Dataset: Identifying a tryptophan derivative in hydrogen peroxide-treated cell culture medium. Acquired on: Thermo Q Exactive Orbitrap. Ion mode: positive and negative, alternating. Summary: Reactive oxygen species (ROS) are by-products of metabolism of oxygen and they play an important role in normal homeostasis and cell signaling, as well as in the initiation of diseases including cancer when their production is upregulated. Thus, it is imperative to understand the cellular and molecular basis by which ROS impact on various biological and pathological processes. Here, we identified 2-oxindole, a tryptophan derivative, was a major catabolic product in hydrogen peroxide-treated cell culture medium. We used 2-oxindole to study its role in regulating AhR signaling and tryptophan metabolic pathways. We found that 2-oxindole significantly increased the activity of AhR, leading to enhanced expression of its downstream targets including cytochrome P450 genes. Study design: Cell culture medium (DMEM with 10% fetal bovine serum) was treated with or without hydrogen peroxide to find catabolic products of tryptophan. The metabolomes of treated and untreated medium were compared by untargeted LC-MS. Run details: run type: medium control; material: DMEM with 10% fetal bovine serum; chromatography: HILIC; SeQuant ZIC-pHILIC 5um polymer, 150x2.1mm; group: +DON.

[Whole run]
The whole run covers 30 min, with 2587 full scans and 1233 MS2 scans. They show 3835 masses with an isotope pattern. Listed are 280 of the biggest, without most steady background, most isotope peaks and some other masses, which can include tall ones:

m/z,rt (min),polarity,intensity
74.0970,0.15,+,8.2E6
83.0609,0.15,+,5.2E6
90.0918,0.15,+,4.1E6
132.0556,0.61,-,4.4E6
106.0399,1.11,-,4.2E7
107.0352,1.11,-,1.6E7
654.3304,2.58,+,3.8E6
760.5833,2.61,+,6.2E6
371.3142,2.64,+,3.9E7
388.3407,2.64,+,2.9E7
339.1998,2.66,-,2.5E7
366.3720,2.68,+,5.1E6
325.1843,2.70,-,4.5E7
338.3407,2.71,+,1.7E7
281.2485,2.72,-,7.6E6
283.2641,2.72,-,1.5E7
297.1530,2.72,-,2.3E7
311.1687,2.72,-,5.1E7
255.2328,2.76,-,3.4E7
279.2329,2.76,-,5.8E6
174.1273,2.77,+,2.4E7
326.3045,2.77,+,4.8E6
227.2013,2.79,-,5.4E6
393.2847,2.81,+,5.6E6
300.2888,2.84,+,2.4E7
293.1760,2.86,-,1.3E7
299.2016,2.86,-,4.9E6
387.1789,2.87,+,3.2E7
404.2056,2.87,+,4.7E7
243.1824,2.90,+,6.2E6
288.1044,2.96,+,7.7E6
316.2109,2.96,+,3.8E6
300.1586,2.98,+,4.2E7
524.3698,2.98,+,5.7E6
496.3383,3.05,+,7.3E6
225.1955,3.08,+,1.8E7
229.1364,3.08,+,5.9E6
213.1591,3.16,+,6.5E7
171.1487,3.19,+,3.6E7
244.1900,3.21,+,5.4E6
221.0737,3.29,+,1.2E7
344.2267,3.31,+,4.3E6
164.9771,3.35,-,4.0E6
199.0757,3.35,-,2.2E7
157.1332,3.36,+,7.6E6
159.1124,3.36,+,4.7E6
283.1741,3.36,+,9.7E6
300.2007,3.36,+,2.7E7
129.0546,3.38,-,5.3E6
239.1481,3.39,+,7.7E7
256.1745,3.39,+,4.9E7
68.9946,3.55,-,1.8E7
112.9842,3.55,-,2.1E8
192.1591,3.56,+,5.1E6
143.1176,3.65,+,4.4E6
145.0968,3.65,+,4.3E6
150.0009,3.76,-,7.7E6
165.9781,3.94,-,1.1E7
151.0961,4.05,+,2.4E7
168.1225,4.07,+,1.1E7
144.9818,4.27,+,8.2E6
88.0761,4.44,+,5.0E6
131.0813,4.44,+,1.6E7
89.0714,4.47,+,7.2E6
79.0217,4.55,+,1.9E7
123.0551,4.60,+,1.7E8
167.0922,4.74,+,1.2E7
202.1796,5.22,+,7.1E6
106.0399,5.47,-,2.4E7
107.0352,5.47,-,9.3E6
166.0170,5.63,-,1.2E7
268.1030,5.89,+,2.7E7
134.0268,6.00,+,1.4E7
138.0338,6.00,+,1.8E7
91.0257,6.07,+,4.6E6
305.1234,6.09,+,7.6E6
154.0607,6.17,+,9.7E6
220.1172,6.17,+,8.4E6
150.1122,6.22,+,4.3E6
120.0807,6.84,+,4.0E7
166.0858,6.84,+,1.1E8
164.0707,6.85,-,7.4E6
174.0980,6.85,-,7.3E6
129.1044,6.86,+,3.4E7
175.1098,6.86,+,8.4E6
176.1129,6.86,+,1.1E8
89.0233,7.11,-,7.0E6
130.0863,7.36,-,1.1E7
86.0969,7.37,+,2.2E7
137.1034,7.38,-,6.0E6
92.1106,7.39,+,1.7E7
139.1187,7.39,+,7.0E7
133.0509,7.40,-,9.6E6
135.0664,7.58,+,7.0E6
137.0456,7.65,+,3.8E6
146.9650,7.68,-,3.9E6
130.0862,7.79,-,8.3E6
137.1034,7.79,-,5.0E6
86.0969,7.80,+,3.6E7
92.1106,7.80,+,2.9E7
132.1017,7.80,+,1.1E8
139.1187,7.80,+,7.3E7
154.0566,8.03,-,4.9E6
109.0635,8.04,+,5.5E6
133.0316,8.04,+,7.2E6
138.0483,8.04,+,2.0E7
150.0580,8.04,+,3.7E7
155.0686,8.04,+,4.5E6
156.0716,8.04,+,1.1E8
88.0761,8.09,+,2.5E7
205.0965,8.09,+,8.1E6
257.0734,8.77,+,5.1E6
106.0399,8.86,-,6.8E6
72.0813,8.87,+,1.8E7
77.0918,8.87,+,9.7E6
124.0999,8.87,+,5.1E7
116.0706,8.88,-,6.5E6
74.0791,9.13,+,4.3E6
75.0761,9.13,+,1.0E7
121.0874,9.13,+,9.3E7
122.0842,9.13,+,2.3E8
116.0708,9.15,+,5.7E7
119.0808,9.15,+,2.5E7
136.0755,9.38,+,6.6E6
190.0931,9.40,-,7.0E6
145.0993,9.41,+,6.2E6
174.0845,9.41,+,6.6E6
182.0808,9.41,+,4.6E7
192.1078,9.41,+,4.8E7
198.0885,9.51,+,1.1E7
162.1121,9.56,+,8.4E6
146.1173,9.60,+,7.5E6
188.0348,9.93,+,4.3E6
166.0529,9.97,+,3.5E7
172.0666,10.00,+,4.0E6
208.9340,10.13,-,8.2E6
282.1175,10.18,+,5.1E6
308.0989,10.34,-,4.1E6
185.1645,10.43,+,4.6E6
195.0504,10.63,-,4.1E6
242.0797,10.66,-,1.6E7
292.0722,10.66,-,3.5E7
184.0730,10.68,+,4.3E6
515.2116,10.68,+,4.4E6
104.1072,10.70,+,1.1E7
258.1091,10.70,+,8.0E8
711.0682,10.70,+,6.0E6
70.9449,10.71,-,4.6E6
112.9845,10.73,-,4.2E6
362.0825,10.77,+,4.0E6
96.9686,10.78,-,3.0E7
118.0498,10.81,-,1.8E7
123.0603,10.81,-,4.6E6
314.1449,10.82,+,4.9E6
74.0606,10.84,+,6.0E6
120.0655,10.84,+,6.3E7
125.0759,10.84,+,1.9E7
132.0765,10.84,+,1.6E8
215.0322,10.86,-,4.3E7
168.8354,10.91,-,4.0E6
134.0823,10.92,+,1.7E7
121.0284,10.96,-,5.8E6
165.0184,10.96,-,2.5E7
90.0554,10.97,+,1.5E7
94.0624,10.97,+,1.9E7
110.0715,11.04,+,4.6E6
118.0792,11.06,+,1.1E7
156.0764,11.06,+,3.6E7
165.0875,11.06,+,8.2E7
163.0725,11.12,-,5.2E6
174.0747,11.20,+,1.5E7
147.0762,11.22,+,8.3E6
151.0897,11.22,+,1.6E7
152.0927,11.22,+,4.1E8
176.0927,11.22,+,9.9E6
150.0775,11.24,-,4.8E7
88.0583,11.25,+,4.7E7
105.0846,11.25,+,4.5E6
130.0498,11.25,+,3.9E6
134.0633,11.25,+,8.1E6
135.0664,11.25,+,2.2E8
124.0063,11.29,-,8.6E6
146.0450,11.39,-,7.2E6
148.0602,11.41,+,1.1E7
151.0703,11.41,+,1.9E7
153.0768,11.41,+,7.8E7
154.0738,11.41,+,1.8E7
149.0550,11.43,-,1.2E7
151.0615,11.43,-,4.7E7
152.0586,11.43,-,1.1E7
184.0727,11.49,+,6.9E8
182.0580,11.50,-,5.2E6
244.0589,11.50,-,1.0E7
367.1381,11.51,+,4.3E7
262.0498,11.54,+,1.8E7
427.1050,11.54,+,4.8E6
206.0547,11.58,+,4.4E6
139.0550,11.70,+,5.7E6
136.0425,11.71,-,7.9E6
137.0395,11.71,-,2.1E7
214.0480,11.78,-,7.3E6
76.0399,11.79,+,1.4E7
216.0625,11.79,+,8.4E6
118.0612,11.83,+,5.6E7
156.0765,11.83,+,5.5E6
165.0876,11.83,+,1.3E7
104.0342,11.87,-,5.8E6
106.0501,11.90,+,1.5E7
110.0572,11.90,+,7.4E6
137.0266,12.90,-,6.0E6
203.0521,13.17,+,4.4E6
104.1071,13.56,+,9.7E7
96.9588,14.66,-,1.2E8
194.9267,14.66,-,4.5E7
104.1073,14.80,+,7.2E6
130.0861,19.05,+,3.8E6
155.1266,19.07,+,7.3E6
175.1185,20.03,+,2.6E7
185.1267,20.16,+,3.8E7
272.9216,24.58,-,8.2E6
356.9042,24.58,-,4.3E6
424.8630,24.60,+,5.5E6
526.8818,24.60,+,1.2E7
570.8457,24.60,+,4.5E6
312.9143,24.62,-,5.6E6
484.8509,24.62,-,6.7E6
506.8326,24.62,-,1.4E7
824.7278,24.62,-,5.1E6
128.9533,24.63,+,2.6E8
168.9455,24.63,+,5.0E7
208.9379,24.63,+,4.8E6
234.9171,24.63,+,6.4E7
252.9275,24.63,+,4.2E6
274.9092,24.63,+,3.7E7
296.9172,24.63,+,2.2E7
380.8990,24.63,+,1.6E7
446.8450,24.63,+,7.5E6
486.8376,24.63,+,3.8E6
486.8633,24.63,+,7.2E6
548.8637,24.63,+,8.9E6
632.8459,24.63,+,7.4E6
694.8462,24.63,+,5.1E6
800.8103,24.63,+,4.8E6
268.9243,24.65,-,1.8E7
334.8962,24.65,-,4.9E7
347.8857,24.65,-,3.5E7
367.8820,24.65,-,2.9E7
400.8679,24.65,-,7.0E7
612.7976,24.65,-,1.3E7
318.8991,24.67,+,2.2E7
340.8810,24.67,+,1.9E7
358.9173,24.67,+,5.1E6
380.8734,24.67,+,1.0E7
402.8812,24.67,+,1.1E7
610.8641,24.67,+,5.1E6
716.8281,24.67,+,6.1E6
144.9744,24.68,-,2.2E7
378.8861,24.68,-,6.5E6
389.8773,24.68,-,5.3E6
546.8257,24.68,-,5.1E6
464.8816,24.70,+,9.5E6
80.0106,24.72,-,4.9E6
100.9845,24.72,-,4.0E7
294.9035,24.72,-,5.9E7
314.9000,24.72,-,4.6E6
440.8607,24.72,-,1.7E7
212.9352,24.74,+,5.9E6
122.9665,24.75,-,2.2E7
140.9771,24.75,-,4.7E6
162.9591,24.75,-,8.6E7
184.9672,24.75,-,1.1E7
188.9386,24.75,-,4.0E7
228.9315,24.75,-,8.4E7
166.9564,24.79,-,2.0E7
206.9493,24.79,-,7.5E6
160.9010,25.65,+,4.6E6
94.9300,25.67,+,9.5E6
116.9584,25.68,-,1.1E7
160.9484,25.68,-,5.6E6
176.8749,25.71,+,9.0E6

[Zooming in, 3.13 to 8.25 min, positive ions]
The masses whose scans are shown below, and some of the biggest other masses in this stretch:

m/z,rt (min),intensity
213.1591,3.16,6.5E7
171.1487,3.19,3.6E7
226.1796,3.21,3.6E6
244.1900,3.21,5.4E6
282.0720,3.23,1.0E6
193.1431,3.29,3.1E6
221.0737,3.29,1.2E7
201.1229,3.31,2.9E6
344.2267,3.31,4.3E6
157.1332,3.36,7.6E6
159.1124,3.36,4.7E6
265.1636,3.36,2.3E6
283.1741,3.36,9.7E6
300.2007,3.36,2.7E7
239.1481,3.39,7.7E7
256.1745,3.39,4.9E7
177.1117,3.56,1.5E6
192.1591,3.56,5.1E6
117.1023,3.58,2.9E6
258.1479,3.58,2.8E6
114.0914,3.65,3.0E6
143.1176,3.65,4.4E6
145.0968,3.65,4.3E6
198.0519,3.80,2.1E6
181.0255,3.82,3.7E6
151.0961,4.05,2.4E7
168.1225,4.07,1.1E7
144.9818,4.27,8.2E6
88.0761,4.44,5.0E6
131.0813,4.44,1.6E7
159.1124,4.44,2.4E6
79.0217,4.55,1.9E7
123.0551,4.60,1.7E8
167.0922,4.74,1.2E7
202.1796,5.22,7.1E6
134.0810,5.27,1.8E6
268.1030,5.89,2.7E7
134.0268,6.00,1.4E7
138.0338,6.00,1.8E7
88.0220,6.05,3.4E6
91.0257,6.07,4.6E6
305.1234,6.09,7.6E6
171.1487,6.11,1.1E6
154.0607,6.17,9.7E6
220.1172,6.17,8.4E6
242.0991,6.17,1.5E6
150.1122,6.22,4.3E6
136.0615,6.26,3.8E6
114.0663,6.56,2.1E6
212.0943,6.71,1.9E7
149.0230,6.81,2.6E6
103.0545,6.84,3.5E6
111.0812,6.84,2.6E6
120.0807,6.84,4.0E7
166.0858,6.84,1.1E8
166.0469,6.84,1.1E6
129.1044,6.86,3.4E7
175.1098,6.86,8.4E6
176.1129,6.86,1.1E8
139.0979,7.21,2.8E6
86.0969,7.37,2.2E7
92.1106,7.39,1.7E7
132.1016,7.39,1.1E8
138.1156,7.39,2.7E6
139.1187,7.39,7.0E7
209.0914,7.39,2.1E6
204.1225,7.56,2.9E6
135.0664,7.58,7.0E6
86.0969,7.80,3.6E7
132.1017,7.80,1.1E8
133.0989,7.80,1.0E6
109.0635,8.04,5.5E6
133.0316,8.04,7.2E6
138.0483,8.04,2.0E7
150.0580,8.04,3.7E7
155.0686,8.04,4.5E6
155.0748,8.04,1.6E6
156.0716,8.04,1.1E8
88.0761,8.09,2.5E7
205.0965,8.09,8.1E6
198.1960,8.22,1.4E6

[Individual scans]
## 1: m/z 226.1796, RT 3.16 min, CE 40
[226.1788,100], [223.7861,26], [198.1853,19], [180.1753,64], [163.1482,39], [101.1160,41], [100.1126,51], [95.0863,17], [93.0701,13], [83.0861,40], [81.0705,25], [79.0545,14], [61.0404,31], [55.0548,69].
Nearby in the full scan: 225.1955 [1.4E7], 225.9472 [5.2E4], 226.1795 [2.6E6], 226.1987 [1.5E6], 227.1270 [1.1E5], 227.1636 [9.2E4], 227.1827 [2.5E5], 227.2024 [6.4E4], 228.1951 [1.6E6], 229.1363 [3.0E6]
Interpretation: Composition C13H24NO2+; not identified further. Estimated probability 0.99.
Fragment ions: 55.0548 C4H7+ | 79.0545 C6H7+ | 81.0705 C6H9+ | 83.0861 C6H11+ | 93.0701 C7H9+ | 95.0863 C7H11+ | 100.1126 C6H14N+ | 163.1482 C12H19+ (loss of CH5NO2) | 180.1753 C12H22N+ (loss of CH2O2) | 198.1853 C12H24NO+ (loss of CO) | 226.1788 precursor

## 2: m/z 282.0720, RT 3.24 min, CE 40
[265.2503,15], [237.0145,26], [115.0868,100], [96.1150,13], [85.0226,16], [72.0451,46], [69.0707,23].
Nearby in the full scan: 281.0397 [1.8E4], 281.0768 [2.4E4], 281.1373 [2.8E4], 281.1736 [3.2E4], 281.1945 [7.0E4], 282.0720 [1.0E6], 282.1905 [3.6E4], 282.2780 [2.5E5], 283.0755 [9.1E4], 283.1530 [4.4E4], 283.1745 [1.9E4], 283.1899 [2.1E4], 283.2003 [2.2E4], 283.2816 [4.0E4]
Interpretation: Neutral losses: C2H7N to 237.0145. Tentative formulas, best first: C12H16N3OS2+ 0.53; C11H12N3O6+ 0.09. Top candidate: [M+H]+ of C12H15N3OS2. Assuming C12H16N3OS2+: fragments: 115.0868 C5H11N2O+, 72.0451 C3H6NO+, 69.0707 C5H9+. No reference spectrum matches.

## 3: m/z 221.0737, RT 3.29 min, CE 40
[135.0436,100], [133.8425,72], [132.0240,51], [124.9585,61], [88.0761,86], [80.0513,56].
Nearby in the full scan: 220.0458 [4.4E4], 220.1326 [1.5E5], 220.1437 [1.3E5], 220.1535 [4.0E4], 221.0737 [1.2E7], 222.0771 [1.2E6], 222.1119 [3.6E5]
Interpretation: Composition C11H13N2OS+; not identified further. A better scan would help confirm this. Some main peaks are unassigned, so the spectrum may be mixed.

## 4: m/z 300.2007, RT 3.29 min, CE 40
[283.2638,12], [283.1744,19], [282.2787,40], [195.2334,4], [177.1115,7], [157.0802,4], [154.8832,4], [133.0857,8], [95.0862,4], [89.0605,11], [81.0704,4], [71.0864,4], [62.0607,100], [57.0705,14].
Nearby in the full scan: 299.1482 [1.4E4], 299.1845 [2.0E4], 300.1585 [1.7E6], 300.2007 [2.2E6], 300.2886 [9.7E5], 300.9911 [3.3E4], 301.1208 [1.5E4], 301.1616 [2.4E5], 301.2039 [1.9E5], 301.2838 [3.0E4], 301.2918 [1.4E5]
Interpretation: Composition C12H30NO7+; not identified further. A better scan would help confirm this. Estimated probability 0.98. The spectrum may be mixed.
Fragment ions: 57.0705 C4H9+ | 71.0864 C5H11+ | 89.0605 C4H9O2+ | 95.0862 C7H11+ | 133.0857 C6H13O3+

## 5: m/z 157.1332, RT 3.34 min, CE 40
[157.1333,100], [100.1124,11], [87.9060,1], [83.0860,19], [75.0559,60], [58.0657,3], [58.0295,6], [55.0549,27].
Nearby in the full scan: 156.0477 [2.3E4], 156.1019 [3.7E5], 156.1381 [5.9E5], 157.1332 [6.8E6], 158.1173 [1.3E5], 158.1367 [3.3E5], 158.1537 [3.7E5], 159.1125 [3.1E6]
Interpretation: Likely formula C8H16N2O ([M+H]+, ion C8H17N2O+). Estimated probability 0.94.
Fragment ions: 55.0549 C4H7+ | 58.0295 C2H4NO+ (loss of C6H13N) | 58.0657 C3H8N+ (loss of C5H9NO) | 75.0559 C2H7N2O+ (loss of C6H10) | 83.0860 C6H11+ (loss of C2H6N2O) | 100.1124 C6H14N+ (loss of C2H3NO) | 157.1333 precursor
Chance of each structure for C8H16N2O [M+H]+: 0.36 1-cyclohexyl-3-methylurea, CNC(=O)NC1CCCCC1 | 0.64 not listed

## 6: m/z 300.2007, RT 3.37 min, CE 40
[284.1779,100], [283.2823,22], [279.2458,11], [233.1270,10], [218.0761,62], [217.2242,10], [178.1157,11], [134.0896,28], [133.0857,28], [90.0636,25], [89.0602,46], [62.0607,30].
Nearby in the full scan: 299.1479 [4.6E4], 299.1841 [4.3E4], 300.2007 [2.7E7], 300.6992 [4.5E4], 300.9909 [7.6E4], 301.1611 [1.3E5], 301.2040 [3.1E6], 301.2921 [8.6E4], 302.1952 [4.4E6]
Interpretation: Composition C12H30NO7+; not identified further. Some main peaks are unassigned, so the spectrum may be mixed.

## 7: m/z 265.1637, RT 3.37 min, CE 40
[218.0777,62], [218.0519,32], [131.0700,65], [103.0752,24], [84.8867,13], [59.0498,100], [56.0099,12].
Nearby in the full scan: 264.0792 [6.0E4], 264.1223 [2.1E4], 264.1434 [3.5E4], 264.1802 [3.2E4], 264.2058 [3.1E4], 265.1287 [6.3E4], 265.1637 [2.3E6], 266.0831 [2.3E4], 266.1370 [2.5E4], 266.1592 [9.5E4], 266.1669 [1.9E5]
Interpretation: Likely formula C12H24O6 ([M+H]+, ion C12H25O6+). Estimated probability 0.93.
Fragment ions: 59.0498 C3H7O+ | 103.0752 C5H11O2+ | 131.0700 C6H11O3+
Chance of each structure for C12H24O6 [M+H]+: 0.16 CC(O)COC(C)COC(C)COC(C)C(=O)O (in silico) | 0.11 2-[2-(2-hydroxypropoxy)propoxy]propyl 2-hydroxypropanoate, CC(O)COC(C)COC(C)COC(=O)C(C)O | 0.03 CC(CO)OCC(C)OCC(C)OCC(O)C=O | 0.70 not listed

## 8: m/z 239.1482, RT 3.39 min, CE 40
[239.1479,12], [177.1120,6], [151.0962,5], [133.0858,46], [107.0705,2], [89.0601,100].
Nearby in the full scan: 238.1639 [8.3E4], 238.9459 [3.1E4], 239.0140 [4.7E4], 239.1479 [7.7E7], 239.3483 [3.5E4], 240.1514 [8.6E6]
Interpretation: Composition C10H23O6+; not identified further. Estimated probability 1.00. Likely class: Organooxygen compounds.
Fragment ions: 89.0601 C4H9O2+ | 133.0858 C6H13O3+ | 151.0962 C6H15O4+ (loss of C4H8O2) | 177.1120 C8H17O4+ (loss of C2H6O2) | 239.1479 precursor

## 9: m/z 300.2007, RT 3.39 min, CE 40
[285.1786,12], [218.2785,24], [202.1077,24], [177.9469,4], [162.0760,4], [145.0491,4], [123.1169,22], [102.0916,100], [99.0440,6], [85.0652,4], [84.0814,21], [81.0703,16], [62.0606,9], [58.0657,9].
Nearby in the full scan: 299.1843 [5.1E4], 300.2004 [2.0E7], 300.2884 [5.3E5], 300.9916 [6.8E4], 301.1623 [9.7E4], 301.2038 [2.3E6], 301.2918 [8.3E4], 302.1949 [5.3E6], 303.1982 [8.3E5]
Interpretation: Composition C12H30NO7+; not identified further. Estimated probability 0.98. Likely class: Organooxygen compounds. This ion alone may not settle the call.
Fragment ions: 81.0703 C6H9+ | 85.0652 C5H9O+ | 99.0440 C5H7O2+ | 123.1169 C9H15+ | 162.0760 C6H12NO4+ | 202.1077 C9H16NO4+

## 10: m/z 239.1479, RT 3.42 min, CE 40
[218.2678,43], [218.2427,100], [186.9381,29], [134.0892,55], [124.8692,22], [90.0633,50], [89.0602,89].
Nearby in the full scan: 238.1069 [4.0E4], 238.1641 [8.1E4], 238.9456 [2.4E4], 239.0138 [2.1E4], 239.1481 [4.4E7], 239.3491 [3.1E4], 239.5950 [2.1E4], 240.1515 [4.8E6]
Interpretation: Tentative composition C10H23O6+. A better scan would help confirm this. Some main peaks are unassigned, so the spectrum may be mixed.

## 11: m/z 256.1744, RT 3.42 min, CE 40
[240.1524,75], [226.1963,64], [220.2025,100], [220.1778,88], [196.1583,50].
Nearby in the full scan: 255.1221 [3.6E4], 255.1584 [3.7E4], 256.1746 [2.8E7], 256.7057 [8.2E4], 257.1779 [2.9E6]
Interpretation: Composition C10H26NO6+; not identified further. This ion alone may not settle the call. Some main peaks are unassigned, so the spectrum may be mixed.

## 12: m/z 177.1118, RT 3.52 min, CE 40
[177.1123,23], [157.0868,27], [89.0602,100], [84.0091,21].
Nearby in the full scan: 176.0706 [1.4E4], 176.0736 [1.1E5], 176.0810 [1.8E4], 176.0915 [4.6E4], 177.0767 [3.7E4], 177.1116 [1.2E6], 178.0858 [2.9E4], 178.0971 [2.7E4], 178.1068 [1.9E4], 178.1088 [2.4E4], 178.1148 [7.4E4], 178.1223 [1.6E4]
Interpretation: Composition C8H17O4+; not identified further. Estimated probability 1.00.
Fragment ions: 89.0602 C4H9O2+ (loss of C4H8O2) | 177.1123 precursor

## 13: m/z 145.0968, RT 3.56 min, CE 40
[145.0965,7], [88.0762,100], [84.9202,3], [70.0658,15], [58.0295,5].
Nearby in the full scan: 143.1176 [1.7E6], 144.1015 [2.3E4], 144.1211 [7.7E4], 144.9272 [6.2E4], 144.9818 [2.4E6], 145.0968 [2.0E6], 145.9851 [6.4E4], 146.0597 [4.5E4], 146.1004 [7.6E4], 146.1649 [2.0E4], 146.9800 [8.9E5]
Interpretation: Likely formula C6H12N2O2 ([M+H]+, ion C6H13N2O2+). Estimated probability 0.99.
Fragment ions: 58.0295 C2H4NO+ (loss of C4H9NO) | 70.0658 C4H8N+ (loss of C2H5NO2) | 88.0762 C4H10NO+ (loss of C2H3NO) | 145.0965 precursor

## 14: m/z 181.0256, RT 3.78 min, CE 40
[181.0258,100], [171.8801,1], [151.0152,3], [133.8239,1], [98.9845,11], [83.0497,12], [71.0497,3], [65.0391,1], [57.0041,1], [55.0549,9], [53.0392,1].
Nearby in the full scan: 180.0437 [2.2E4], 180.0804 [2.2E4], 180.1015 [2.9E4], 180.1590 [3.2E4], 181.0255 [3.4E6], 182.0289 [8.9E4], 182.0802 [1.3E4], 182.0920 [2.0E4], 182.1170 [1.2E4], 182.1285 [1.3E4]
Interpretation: Composition C5H10O5P+; not identified further. Estimated probability 0.96.
Fragment ions: 53.0392 C4H5+ | 55.0549 C4H7+ | 65.0391 C5H5+ | 71.0497 C4H7O+ | 83.0497 C5H7O+ (loss of H3PO4) | 98.9845 H4O4P+ (loss of C5H6O) | 151.0152 C4H8O4P+ (loss of CH2O) | 181.0258 precursor
Chance of each structure for C5H9O5P [M+H]+: 0.31 O=P12OCC(CO)(CO1)CO2 | 0.06 O=P1(O)OCC2(COC2)CO1 (in silico) | 0.63 not listed

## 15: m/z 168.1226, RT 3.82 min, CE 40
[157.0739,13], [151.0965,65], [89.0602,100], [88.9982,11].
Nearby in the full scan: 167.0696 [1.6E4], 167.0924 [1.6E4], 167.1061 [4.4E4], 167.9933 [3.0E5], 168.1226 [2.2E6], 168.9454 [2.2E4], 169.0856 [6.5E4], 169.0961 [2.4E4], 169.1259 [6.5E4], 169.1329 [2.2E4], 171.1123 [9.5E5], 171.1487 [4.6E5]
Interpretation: Composition C6H18NO4+; not identified further. Estimated probability 1.00.
Fragment ions: 89.0602 C4H9O2+ | 151.0965 C6H15O4+ (loss of NH3)
Chance of each structure for C6H14O4 [M+NH4]+: 0.39 Triethylene glycol, OCCOCCOCCO | 0.61 not listed

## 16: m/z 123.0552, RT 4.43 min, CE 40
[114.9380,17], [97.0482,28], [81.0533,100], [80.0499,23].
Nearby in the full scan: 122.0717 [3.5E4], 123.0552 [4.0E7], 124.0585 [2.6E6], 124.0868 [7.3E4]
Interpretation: Tentative composition C6H7N2O+. Some main peaks are unassigned, so the spectrum may be mixed.

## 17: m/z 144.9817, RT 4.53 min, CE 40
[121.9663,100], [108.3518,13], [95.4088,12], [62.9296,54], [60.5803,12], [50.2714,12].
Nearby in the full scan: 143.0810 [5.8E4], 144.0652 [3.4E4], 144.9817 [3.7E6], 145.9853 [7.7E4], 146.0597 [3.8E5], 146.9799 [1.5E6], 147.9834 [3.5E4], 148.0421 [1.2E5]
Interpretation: Reads as inorganic or metal-containing ion. Estimated probability 0.80.

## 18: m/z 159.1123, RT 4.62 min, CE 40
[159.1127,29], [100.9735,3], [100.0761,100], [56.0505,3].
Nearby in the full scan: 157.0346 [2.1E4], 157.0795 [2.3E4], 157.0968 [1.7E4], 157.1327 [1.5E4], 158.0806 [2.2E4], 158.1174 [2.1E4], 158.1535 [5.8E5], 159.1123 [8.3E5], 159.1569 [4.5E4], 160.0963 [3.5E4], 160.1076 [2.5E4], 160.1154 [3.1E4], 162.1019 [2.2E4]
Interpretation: Likely formula C7H14N2O2 ([M+H]+, ion C7H15N2O2+). Estimated probability 0.76.
Fragment ions: 100.0761 C5H10NO+ (loss of C2H5NO) | 159.1127 precursor

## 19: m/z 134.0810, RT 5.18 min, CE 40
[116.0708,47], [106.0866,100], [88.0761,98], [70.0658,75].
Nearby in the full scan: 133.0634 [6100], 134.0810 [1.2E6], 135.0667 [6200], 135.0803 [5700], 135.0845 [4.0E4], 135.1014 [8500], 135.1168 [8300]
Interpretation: [M+H]+ of C5H11NO3: N,N-Bis(2-hydroxyethyl)formamide, O=CN(CCO)CCO, or an isomer much like it. Estimated probability 0.98. Likely class: Carboxylic acids and derivatives.
Fragment ions: 70.0658 C4H8N+ (loss of CH2O2 + H2O) | 88.0761 C4H10NO+ (loss of CH2O2) | 106.0866 C4H12NO2+ (loss of CO) | 116.0708 C5H10NO2+ (loss of H2O)
Chance of each structure for C5H11NO3 [M+H]+: 0.30 N,N-Bis(2-hydroxyethyl)formamide, O=CN(CCO)CCO | 0.70 not listed

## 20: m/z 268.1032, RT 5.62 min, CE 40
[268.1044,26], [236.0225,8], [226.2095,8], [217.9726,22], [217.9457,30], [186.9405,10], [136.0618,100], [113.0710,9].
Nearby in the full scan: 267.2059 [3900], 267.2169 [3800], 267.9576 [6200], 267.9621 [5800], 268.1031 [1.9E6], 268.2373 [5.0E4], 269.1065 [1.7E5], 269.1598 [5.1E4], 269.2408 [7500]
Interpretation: Tentative composition C10H14N5O4+. Estimated probability 0.50.
Fragment ions: 113.0710 C5H9N2O+ | 136.0618 C5H6N5+ | 268.1044 precursor
Chance of each structure for C10H13N5O4 [M+H]+: 0.10 2-(hydroxymethyl)-5-(2-imino-1H-purin-9-yl)oxolane-3,4-diol, N=c1nc2c(c[nH]1)ncn2C1OC(CO)C(O)C1O | 0.90 not listed

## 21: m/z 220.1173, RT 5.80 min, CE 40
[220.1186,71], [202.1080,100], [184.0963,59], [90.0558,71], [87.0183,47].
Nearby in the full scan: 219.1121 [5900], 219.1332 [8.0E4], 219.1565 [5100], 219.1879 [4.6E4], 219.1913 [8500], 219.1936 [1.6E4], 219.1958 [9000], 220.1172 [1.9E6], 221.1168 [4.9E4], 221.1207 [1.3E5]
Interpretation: Composition C9H18NO5+; not identified further. Estimated probability 1.00.
Fragment ions: 90.0558 C3H8NO2+ | 202.1080 C9H16NO4+ (loss of H2O) | 220.1186 precursor
Chance of each structure for C9H17NO5 [M+H]+: 0.21 pantothenic acid, CC(C)(CO)C(O)C(=O)NCCC(=O)O | 0.79 not listed

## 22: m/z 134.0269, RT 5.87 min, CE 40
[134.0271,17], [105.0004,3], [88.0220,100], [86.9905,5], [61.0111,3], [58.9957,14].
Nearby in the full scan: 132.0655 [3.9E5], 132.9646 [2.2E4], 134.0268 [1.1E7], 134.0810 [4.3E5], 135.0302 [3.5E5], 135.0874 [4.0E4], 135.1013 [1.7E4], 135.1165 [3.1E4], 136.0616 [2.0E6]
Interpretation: Level 2: Thiazolidine-4-carboxylic acid | C4H7NO2S | [M+H]+ | N1CSCC1C(=O)O. (Organic acids and derivatives > Carboxylic acids and derivatives).
Fragment ions: 58.9957 C2H3S+ (loss of C2H5NO2) | 61.0111 C2H5S+ (loss of C2H3NO2) | 86.9905 C3H3OS+ (loss of CH5NO) | 88.0220 C3H6NS+ (loss of CH2O2) | 105.0004 C3H5O2S+ (loss of CH3N) | 134.0271 precursor

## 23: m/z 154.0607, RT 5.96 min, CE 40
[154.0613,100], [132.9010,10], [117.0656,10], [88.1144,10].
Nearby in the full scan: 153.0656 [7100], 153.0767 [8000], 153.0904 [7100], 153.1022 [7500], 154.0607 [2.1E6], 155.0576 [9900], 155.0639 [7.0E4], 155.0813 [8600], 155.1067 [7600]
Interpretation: Tentative composition C6H8N3O2+.

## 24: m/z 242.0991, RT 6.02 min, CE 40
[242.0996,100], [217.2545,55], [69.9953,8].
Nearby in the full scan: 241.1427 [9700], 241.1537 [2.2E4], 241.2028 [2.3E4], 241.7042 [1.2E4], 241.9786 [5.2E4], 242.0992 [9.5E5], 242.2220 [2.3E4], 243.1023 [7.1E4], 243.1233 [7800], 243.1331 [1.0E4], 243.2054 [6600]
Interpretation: Composition C9H17NNaO5+; not identified further. This ion alone may not settle the call.

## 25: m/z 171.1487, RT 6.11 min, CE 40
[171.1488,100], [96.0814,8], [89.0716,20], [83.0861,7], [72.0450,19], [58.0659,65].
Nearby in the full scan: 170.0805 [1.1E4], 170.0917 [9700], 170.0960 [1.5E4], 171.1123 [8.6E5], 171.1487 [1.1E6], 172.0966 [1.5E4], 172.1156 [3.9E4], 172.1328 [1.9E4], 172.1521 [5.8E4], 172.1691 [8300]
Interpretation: Likely formula C9H18N2O ([M+H]+, ion C9H19N2O+). Estimated probability 0.87.
Fragment ions: 58.0659 C3H8N+ | 72.0450 C3H6NO+ (loss of C6H13N) | 83.0861 C6H11+ (loss of C3H8N2O) | 89.0716 C3H9N2O+ (loss of C6H10) | 96.0814 C6H10N+ (loss of C3H9NO) | 171.1488 precursor

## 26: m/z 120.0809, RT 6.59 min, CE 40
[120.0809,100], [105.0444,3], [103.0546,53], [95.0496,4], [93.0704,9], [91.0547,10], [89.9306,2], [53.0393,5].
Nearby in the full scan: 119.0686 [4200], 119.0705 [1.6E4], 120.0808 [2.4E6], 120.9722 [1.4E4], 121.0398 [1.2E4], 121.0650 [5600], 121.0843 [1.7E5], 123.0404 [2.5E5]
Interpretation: Composition C8H10N+; not identified further. Estimated probability 1.00.
Fragment ions: 53.0393 C4H5+ (loss of C4H5N) | 91.0547 C7H7+ (loss of CH3N) | 93.0704 C7H9+ (loss of HCN) | 103.0546 C8H7+ (loss of NH3) | 120.0809 precursor

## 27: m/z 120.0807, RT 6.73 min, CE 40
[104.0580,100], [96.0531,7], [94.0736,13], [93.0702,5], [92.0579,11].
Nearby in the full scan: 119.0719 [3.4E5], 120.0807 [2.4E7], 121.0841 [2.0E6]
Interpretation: Composition C8H10N+; not identified further. Possibly formed in the source. Some main peaks are unassigned, so the spectrum may be mixed.

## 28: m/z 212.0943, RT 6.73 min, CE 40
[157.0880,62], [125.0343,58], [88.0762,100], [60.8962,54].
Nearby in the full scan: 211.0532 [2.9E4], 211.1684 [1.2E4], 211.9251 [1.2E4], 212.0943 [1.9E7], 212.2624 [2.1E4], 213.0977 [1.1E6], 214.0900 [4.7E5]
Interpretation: Composition C7H18NO4S+; not identified further. A better scan would help confirm this.

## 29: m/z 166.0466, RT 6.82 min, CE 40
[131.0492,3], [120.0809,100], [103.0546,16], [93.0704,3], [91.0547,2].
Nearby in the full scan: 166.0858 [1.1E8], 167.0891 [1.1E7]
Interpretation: No confident formula. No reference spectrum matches. The spectrum may be mixed.

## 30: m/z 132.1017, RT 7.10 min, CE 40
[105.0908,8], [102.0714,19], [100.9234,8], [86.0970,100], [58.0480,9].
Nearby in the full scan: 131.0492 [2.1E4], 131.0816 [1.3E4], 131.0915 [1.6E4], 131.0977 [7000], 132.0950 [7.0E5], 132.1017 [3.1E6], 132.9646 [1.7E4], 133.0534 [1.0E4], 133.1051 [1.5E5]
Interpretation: Likely formula C6H13NO2 ([M+H]+, ion C6H14NO2+). Estimated probability 0.77. Likely class: Carboxylic acids and derivatives.
Fragment ions: 86.0970 C5H12N+ (loss of CH2O2) | 105.0908 C5H13O2+ (loss of HCN)
Chance of each structure for C6H13NO2 [M+H]+: 0.27 Isoleucine, CCC(C)C(N)C(=O)O | 0.04 Leucine, CC(C)CC(N)C(=O)O | 0.69 not listed

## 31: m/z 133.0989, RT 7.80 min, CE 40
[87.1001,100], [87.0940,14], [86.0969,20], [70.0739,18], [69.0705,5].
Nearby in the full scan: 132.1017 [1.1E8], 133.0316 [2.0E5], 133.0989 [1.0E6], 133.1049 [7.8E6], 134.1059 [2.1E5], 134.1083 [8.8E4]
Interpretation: No confident formula. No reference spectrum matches. The spectrum may be mixed.

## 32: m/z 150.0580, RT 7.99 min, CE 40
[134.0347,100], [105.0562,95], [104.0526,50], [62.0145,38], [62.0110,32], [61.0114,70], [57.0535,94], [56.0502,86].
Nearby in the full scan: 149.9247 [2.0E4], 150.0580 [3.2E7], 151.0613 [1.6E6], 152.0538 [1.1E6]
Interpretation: Composition C5H12NO2S+; not identified further. Some main peaks are unassigned, so the spectrum may be mixed.

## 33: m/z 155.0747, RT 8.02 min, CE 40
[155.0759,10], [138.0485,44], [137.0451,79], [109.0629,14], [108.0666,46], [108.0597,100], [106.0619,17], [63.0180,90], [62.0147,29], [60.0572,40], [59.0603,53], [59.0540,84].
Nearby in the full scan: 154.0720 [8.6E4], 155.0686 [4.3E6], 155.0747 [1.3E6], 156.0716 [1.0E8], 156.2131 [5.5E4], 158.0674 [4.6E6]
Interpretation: Neutral losses: NH3 to 138.0485. No confident formula. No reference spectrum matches. The spectrum may be mixed.

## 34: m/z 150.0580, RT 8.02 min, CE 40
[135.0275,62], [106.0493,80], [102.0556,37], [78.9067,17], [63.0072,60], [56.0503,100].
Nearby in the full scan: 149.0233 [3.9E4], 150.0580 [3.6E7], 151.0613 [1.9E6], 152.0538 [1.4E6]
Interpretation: Likely Methionine, CSCCC(N)C(=O)O (C5H11NO2S, [M+H]+). Some main peaks are unassigned, so the spectrum may be mixed.

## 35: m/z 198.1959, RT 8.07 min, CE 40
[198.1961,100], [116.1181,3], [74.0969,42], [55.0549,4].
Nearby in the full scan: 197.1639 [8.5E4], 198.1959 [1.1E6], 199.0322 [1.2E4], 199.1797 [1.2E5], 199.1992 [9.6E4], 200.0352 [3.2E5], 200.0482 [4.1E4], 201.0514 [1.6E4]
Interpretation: Composition C11H24N3+; not identified further. Estimated probability 0.98.
Fragment ions: 55.0549 C4H7+ | 74.0969 C4H12N+ | 116.1181 C5H14N3+ (loss of C6H10) | 198.1961 precursor
Chance of each structure for C11H23N3 [M+H]+: 0.22 2-cyclohexyl-1,1-diethylguanidine, CCN(CC)C(N)=NC1CCCCC1 | 0.15 1-butan-2-yl-5,5-diethyl-4H-imidazol-2-amine, CCC(C)N1C(N)=NCC1(CC)CC | 0.09 2-cyclohexyl-1-methyl-1-propan-2-ylguanidine, CC(C)N(C)C(N)=NC1CCCCC1 | 0.54 not listed

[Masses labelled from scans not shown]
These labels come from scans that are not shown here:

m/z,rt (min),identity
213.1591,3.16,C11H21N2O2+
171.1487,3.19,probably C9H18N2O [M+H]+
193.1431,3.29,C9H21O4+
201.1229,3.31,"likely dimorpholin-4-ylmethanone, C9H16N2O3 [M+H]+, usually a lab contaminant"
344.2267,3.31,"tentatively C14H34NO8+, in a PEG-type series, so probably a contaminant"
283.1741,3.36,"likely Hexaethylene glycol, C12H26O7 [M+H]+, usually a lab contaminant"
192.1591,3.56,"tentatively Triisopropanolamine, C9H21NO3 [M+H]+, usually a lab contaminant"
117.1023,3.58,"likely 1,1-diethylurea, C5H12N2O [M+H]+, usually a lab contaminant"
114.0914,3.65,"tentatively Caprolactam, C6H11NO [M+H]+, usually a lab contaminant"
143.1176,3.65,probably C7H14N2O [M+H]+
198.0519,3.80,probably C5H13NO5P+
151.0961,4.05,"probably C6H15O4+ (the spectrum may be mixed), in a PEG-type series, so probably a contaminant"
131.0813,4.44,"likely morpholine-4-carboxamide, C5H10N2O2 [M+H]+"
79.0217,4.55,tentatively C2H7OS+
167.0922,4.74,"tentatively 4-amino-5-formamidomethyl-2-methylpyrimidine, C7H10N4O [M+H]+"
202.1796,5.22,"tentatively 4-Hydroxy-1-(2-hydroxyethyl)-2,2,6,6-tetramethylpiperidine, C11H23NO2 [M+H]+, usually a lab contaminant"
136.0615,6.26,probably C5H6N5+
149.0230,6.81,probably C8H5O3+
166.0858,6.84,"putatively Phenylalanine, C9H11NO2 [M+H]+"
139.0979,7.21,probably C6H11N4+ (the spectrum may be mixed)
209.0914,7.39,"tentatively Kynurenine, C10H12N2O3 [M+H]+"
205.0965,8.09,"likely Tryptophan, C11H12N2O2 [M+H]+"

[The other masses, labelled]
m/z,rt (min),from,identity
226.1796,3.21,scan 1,C13H24NO2+
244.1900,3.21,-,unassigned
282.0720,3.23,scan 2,unassigned
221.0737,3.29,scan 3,probably C11H13N2OS+ (the spectrum may be mixed)
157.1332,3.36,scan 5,probably C8H16N2O [M+H]+
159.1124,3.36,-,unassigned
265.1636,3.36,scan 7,probably C12H24O6 [M+H]+
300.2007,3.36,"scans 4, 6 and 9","probably C12H30NO7+ (the spectrum may be mixed), in a PEG-type series, so probably a contaminant"
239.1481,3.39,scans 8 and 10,"C10H23O6+, in a PEG-type series, so probably a contaminant"
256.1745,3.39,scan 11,"probably C10H26NO6+ (the spectrum may be mixed), in a PEG-type series, so probably a contaminant"
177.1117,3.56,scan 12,C8H17O4+
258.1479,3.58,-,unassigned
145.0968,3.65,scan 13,probably C6H12N2O2 [M+H]+
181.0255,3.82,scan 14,C5H10O5P+
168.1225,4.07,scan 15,C6H18NO4+
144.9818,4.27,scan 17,probably an inorganic or metal-containing ion
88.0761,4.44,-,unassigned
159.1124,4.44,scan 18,probably C7H14N2O2 [M+H]+
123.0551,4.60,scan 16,tentatively C6H7N2O+ (the spectrum may be mixed)
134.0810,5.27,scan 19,"N,N-Bis(2-hydroxyethyl)formamide or an isomer, C5H11NO3 [M+H]+, usually a lab contaminant"
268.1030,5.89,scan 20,tentatively C10H14N5O4+
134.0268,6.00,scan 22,"putatively Thiazolidine-4-carboxylic acid, C4H7NO2S [M+H]+"
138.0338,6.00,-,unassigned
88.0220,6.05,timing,probably an in-source fragment of the molecule that gives 134.0268 (putatively Thiazolidine-4-carboxylic acid)
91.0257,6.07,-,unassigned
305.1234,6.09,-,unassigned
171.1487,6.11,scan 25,probably C9H18N2O [M+H]+
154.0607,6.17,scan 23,tentatively C6H8N3O2+
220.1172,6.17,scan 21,C9H18NO5+
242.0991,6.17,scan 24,probably C9H17NNaO5+
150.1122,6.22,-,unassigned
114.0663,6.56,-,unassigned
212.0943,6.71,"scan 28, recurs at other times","probably C7H18NO4S+ (perhaps background, or a peak's tail)"
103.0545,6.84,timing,probably an in-source fragment of the molecule that gives 120.0807 (C8H10N+)
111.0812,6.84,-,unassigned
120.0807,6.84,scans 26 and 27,C8H10N+
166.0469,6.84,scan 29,unassigned
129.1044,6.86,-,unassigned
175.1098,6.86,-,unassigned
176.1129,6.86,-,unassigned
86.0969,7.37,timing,probably an in-source fragment of the molecule that gives 132.1016 (C6H13NO2)
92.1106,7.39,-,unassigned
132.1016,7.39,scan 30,probably C6H13NO2 [M+H]+
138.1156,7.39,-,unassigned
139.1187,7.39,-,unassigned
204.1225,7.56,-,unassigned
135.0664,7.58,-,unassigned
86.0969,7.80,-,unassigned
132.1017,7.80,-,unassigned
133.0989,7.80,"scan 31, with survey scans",probably an isotope peak of 132.1017
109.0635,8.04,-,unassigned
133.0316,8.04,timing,probably [M+H-NH3]+ of the molecule that gives 150.0580 (likely Methionine)
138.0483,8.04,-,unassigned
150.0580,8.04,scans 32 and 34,"likely Methionine, C5H11NO2S [M+H]+ (the spectrum may be mixed)"
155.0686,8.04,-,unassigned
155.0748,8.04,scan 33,unassigned
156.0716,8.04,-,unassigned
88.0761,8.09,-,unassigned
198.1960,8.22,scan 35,C11H24N3+

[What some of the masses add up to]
- At 6.00 min, 2 masses probably come from one molecule, putatively Thiazolidine-4-carboxylic acid (C4H7NO2S): 134.0268 [M+H]+ and 88.0220 fragment.
- At 7.39 min, 2 masses probably come from one molecule, C6H13NO2: 132.1016 [M+H]+ and 86.0969 fragment.
- At 8.04 min, 2 masses probably come from one molecule, likely Methionine (C5H11NO2S): 150.0580 [M+H]+ and 133.0316 [M+H-NH3]+.